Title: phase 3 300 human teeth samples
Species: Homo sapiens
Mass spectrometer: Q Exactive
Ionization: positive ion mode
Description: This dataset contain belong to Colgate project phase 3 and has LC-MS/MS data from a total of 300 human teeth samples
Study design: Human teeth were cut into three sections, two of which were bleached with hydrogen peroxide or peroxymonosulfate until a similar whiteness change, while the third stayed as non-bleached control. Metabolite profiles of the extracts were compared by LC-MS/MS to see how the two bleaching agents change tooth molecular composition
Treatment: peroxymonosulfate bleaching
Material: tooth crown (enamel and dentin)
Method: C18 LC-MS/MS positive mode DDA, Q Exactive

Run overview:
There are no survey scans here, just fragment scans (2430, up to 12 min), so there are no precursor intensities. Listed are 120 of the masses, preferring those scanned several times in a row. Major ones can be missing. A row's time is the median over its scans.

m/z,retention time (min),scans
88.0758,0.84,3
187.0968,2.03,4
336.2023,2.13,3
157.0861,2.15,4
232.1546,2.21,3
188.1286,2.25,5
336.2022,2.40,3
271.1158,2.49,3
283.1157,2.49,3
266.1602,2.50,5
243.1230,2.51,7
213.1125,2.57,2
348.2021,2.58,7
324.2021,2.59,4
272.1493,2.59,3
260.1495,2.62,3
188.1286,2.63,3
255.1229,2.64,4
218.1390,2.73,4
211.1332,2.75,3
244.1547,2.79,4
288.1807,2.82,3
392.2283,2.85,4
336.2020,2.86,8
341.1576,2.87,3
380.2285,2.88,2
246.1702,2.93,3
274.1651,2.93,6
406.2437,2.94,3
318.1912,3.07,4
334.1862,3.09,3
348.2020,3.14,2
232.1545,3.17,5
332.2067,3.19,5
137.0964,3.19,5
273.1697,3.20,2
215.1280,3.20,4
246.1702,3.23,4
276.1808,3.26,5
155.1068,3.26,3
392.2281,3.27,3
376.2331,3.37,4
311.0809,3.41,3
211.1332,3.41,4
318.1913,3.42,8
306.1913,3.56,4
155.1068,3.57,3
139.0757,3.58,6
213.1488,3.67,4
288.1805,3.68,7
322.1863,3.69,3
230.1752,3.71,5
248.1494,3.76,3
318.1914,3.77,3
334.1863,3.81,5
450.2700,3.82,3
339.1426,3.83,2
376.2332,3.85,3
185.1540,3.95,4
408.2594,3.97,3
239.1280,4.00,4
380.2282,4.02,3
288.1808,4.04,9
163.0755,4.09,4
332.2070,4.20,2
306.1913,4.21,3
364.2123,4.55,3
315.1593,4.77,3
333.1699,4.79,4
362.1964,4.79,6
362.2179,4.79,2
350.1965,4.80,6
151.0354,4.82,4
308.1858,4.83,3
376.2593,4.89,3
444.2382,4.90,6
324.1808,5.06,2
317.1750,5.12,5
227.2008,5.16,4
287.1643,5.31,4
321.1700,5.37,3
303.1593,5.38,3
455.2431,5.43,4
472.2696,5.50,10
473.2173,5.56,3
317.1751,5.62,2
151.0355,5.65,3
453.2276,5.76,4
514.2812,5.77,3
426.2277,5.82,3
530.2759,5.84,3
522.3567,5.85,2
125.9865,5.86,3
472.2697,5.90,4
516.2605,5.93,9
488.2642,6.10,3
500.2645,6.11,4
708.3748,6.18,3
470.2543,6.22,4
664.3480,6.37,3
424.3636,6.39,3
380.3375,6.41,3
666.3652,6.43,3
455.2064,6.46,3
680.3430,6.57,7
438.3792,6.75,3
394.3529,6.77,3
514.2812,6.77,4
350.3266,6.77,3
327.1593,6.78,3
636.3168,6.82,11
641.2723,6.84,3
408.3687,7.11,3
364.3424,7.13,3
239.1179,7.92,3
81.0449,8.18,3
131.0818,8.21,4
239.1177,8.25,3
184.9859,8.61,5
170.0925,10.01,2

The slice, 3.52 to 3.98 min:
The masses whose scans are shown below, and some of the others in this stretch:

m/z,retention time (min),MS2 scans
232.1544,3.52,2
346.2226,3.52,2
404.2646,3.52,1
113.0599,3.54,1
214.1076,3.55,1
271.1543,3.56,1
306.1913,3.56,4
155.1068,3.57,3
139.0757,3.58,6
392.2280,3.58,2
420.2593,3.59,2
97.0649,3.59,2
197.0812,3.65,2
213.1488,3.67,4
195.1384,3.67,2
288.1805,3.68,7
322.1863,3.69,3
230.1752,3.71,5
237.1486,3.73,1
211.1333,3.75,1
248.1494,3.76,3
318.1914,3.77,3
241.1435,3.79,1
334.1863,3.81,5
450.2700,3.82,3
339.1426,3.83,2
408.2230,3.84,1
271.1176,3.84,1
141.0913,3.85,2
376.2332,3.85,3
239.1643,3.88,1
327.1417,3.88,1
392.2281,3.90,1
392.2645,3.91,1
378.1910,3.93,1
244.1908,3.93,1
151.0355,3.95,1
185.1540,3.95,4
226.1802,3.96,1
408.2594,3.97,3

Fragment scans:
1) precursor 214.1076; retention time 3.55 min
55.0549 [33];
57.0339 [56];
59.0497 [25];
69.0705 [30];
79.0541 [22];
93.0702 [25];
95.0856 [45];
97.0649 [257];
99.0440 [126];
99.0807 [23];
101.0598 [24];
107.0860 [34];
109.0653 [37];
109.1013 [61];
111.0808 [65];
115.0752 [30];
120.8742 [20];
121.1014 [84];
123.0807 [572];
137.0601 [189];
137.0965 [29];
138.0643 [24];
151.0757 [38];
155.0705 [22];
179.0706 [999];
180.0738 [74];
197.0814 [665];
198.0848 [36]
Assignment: The ion is C10H16NO4+.

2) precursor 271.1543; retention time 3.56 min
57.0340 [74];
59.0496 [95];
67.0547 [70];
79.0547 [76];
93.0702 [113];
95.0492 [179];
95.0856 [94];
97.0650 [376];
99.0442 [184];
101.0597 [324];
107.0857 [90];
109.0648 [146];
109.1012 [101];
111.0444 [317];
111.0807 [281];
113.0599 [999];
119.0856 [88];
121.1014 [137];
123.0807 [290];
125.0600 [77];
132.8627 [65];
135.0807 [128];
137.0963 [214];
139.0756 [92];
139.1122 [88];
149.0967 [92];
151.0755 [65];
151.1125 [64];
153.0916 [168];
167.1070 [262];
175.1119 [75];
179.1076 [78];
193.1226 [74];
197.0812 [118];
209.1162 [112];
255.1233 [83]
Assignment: Best ion formula, uncertain: C14H23O5+.

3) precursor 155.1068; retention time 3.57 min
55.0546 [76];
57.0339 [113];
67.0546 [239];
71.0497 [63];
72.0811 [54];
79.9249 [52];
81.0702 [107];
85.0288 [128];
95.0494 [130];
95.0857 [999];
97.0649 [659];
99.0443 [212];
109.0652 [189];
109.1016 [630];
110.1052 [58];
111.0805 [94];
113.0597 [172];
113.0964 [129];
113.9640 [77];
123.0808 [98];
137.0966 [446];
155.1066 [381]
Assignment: The ion is C9H15O2+.

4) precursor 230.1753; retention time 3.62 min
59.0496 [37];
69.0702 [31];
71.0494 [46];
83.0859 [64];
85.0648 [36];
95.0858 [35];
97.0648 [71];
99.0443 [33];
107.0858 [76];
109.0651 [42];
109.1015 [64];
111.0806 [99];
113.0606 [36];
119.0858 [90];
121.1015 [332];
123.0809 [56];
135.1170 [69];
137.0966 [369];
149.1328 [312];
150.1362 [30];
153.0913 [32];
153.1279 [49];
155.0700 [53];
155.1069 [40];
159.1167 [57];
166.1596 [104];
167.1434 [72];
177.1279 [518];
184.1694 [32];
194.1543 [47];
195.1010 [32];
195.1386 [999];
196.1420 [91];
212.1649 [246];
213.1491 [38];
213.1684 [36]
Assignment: The ion is C12H24NO3+. Likely class: Lactones.

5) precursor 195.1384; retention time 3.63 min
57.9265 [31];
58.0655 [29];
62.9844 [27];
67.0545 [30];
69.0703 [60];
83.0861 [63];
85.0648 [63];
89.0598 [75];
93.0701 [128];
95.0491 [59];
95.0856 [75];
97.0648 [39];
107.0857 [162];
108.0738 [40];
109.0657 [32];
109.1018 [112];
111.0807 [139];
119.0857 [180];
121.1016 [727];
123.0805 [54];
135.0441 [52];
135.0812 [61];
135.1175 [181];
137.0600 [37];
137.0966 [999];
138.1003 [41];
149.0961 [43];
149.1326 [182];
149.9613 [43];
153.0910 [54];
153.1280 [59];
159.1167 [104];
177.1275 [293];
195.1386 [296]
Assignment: The ion is C12H19O2+.

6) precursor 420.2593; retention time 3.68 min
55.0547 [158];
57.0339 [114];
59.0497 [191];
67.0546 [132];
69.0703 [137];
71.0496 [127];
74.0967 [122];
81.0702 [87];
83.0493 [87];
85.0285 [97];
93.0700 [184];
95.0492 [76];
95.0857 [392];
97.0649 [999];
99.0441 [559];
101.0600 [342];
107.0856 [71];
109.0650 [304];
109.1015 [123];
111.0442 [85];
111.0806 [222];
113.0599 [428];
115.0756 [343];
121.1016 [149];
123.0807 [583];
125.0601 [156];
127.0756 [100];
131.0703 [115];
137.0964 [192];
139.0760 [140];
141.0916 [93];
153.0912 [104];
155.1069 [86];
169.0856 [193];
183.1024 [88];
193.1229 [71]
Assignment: C20H38NO8+; most likely C20H34O8 as [M+NH4]+. No structure assigned.

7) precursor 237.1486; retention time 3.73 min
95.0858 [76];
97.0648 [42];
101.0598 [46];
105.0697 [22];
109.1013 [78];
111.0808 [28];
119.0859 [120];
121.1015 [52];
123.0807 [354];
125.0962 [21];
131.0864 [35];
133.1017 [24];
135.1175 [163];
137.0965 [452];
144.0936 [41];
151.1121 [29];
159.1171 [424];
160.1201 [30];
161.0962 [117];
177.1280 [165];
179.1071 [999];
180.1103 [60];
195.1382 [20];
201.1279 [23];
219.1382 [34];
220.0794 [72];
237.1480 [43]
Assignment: The ion is C14H21O3+.

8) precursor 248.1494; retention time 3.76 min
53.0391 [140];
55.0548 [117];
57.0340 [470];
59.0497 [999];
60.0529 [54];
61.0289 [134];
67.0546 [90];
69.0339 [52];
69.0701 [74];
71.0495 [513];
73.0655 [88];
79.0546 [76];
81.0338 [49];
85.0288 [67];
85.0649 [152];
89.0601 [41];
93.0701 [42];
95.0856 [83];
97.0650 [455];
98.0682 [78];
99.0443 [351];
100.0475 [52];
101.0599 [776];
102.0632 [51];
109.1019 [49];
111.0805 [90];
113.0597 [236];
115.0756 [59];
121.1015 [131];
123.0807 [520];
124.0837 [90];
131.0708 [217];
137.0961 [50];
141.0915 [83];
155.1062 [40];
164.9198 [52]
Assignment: C11H22NO5+; most likely C11H18O5 as [M+NH4]+. No structure assigned.

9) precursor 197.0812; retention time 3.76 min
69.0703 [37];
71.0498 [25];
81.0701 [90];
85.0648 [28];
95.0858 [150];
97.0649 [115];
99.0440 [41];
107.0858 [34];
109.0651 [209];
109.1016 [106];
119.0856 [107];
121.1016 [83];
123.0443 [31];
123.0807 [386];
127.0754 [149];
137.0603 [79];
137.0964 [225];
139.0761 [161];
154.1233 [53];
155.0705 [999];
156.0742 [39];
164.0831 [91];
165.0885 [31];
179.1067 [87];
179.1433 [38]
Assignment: C10H13O4+; most likely C10H12O4 as [M+H]+. No structure assigned.
Structure candidates for C10H12O4 [M+H]+, most likely first:
- Cantharidin, CC12C(=O)OC(=O)C1(C)C1CCC2O1 (0.29)
- none of these (0.71)

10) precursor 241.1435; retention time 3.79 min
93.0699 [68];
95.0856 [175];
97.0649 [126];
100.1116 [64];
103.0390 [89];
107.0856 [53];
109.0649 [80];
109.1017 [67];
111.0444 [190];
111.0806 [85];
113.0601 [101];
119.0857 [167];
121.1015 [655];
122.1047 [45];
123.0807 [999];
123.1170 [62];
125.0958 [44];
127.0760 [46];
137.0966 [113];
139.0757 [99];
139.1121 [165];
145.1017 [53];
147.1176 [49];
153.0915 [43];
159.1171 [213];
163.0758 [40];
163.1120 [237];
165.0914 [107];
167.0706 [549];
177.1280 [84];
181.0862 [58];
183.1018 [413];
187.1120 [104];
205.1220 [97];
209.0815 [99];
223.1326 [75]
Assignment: C13H21O4+; most likely C13H20O4 as [M+H]+. No structure assigned.

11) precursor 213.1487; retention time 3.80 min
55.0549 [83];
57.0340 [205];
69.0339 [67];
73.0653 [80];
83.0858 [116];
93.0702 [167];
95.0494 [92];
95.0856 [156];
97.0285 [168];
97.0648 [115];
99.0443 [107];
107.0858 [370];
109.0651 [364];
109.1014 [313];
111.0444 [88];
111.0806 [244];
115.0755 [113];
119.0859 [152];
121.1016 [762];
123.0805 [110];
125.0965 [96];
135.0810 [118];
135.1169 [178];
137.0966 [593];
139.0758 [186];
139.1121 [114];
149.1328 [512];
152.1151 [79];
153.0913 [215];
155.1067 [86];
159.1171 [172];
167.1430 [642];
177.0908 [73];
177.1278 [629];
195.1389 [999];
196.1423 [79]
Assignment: The ion is C12H21O3+.

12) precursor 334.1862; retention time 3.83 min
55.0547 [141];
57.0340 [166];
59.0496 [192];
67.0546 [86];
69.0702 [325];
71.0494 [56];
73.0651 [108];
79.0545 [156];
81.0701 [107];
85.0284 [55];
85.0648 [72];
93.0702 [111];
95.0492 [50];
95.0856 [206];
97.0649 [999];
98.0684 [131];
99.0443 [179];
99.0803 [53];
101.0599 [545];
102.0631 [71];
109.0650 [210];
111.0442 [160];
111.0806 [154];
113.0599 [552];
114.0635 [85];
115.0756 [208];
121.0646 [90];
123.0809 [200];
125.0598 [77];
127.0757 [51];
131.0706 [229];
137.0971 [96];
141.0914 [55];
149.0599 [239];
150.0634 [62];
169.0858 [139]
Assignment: C15H28NO7+; most likely C15H24O7 as [M+NH4]+. No structure assigned.
Structure candidates for C15H24O7 [M+NH4]+, most likely first:
- CC1(C)OCC(C2OC(C)(C)OC2C2OC(C)(C)OC2=O)O1 (0.11)
- none of these (0.89)

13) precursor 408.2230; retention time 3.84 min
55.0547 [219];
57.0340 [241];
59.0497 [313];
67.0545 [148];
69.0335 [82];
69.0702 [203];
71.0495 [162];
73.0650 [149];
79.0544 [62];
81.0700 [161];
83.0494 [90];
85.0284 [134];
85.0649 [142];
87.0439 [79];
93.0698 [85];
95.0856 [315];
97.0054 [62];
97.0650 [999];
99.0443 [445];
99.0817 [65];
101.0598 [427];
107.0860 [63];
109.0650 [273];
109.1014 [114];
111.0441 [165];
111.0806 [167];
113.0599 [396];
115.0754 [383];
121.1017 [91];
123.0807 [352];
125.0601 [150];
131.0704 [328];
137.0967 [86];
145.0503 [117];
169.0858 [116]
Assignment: C18H34NO9+; most likely C18H30O9 as [M+NH4]+. No structure assigned.

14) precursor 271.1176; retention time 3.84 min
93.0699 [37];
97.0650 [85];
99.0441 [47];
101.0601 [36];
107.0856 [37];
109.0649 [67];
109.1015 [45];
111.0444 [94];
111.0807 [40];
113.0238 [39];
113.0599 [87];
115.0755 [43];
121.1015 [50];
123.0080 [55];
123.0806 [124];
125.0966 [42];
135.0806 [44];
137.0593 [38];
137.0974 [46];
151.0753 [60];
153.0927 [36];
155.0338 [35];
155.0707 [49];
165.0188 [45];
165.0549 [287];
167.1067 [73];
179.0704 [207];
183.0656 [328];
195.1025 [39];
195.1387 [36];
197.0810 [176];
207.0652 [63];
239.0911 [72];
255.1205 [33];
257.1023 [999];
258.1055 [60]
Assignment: C13H19O6+; most likely C13H18O6 as [M+H]+. No structure assigned.

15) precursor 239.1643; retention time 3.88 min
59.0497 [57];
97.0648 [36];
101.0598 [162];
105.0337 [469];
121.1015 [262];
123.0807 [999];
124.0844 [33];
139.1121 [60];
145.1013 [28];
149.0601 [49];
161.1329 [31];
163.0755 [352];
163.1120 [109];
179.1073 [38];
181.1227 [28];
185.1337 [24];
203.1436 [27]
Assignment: C14H23O3+; most likely C14H22O3 as [M+H]+. No structure assigned.
Structure candidates for C14H22O3 [M+H]+, most likely first:
- 2-[(3S,4R)-4-methyl-2-oxo-3-(3-oxobutyl)cyclohexyl]propanal, CC(=O)CCC1C(=O)C(C(C)C=O)CCC1C (0.11)
- CC(=O)CC=C=C1C(C)(C)CC(O)CC1(C)O (0.03)
- none of these (0.86)

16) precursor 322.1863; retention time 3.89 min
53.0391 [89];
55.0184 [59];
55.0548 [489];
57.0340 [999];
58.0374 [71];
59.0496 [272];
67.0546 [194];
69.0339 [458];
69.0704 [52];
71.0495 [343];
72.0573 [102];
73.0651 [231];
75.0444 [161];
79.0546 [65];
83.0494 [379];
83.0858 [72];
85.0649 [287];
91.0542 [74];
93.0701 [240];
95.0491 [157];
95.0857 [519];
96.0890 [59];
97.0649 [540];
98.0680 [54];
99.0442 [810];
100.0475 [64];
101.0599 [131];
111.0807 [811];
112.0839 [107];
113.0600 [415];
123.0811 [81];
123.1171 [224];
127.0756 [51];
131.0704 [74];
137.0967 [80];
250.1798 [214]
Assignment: C14H28NO7+; most likely C14H24O7 as [M+NH4]+. No structure assigned.
Structure candidates for C14H24O7 [M+NH4]+, most likely first:
- OCC(COCC1CO1)(COCC1CO1)COCC1CO1 (0.07)
- 1,2,4-tris(oxiran-2-ylmethoxy)pentan-3-ol, CC(OCC1CO1)C(O)C(COCC1CO1)OCC1CO1 (0.03)
- none of these (0.90)

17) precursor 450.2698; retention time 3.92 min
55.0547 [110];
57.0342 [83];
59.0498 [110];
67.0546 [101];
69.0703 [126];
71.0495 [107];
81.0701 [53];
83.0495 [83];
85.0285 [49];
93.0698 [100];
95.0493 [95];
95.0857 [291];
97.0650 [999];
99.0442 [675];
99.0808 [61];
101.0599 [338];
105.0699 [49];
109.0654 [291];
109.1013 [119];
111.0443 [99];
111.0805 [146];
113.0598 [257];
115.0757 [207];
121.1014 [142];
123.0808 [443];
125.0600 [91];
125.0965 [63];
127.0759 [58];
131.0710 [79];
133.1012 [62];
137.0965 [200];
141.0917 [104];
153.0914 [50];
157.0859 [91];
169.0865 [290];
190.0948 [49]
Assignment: C21H40NO9+; most likely C21H36O9 as [M+NH4]+. No structure assigned.

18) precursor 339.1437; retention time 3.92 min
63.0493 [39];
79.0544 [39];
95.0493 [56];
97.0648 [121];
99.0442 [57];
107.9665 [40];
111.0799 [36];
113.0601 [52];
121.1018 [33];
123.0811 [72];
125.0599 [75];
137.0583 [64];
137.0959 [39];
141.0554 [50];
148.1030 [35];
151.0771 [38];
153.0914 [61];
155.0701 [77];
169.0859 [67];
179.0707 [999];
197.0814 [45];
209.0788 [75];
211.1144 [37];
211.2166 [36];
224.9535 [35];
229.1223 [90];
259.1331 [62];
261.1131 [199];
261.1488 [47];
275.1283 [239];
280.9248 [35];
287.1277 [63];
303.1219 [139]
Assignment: Comes out with scan 12, and together they fit one molecule, C15H24O7, as [M+NH4]+ there and [M+Na]+ here. From this scan alone: The ion is C17H23O7+. This ion alone may not settle the call.

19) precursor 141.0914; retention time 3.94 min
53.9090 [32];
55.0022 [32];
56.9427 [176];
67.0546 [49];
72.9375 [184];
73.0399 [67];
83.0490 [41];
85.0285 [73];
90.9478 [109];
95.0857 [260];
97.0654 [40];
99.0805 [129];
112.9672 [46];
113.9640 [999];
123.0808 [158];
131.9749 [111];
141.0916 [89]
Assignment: Precursor loses C2H2O to 99.0805, CH2O2 to 95.0857. C8H13O2+; most likely C8H12O2 as [M+H]+. No structure assigned. Much of the strong signal is not assigned to this ion.

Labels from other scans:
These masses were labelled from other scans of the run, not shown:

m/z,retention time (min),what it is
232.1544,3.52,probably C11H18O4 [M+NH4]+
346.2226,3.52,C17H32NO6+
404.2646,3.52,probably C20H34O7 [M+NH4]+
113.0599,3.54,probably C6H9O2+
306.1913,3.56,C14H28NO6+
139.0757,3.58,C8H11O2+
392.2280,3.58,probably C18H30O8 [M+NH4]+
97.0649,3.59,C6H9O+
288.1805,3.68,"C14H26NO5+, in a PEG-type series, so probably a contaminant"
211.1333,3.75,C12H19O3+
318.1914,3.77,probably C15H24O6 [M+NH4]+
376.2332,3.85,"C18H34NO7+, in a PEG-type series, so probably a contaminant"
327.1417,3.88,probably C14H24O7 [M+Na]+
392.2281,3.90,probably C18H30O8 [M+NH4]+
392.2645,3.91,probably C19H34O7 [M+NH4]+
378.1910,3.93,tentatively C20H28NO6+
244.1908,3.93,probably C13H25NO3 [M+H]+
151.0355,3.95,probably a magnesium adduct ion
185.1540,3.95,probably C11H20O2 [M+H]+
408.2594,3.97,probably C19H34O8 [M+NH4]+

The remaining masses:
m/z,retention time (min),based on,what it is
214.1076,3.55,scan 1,C10H16NO4+
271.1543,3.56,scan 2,tentatively C14H23O5+
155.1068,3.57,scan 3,C9H15O2+
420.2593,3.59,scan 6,"probably C20H34O8 [M+NH4]+, in a PEG-type series, so probably a contaminant"
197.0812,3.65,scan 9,probably C10H12O4 [M+H]+
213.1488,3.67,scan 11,C12H21O3+
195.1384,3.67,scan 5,C12H19O2+
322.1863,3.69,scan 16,probably C14H24O7 [M+NH4]+
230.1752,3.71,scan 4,C12H24NO3+
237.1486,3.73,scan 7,C14H21O3+
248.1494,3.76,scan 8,probably C11H18O5 [M+NH4]+
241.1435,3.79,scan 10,probably C13H20O4 [M+H]+
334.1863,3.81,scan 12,probably C15H24O7 [M+NH4]+
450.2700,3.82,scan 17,probably C21H36O9 [M+NH4]+
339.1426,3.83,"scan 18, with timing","probably C17H23O7+, though it may just be [M+Na]+ of the molecule that gives 334.1863 (C15H24O7)"
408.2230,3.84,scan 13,probably C18H30O9 [M+NH4]+
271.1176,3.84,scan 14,probably C13H18O6 [M+H]+
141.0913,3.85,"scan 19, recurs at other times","probably C8H12O2 [M+H]+ (the spectrum may be mixed) (perhaps background, or a peak's tail)"
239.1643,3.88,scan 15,probably C14H22O3 [M+H]+
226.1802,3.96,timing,probably [M+H-H2O]+ of the molecule that gives 244.1908 (C13H25NO3)

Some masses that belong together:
- At 3.93 min, 2 masses probably come from one molecule, C13H25NO3: 244.1908 [M+H]+ and 226.1802 [M+H-H2O]+.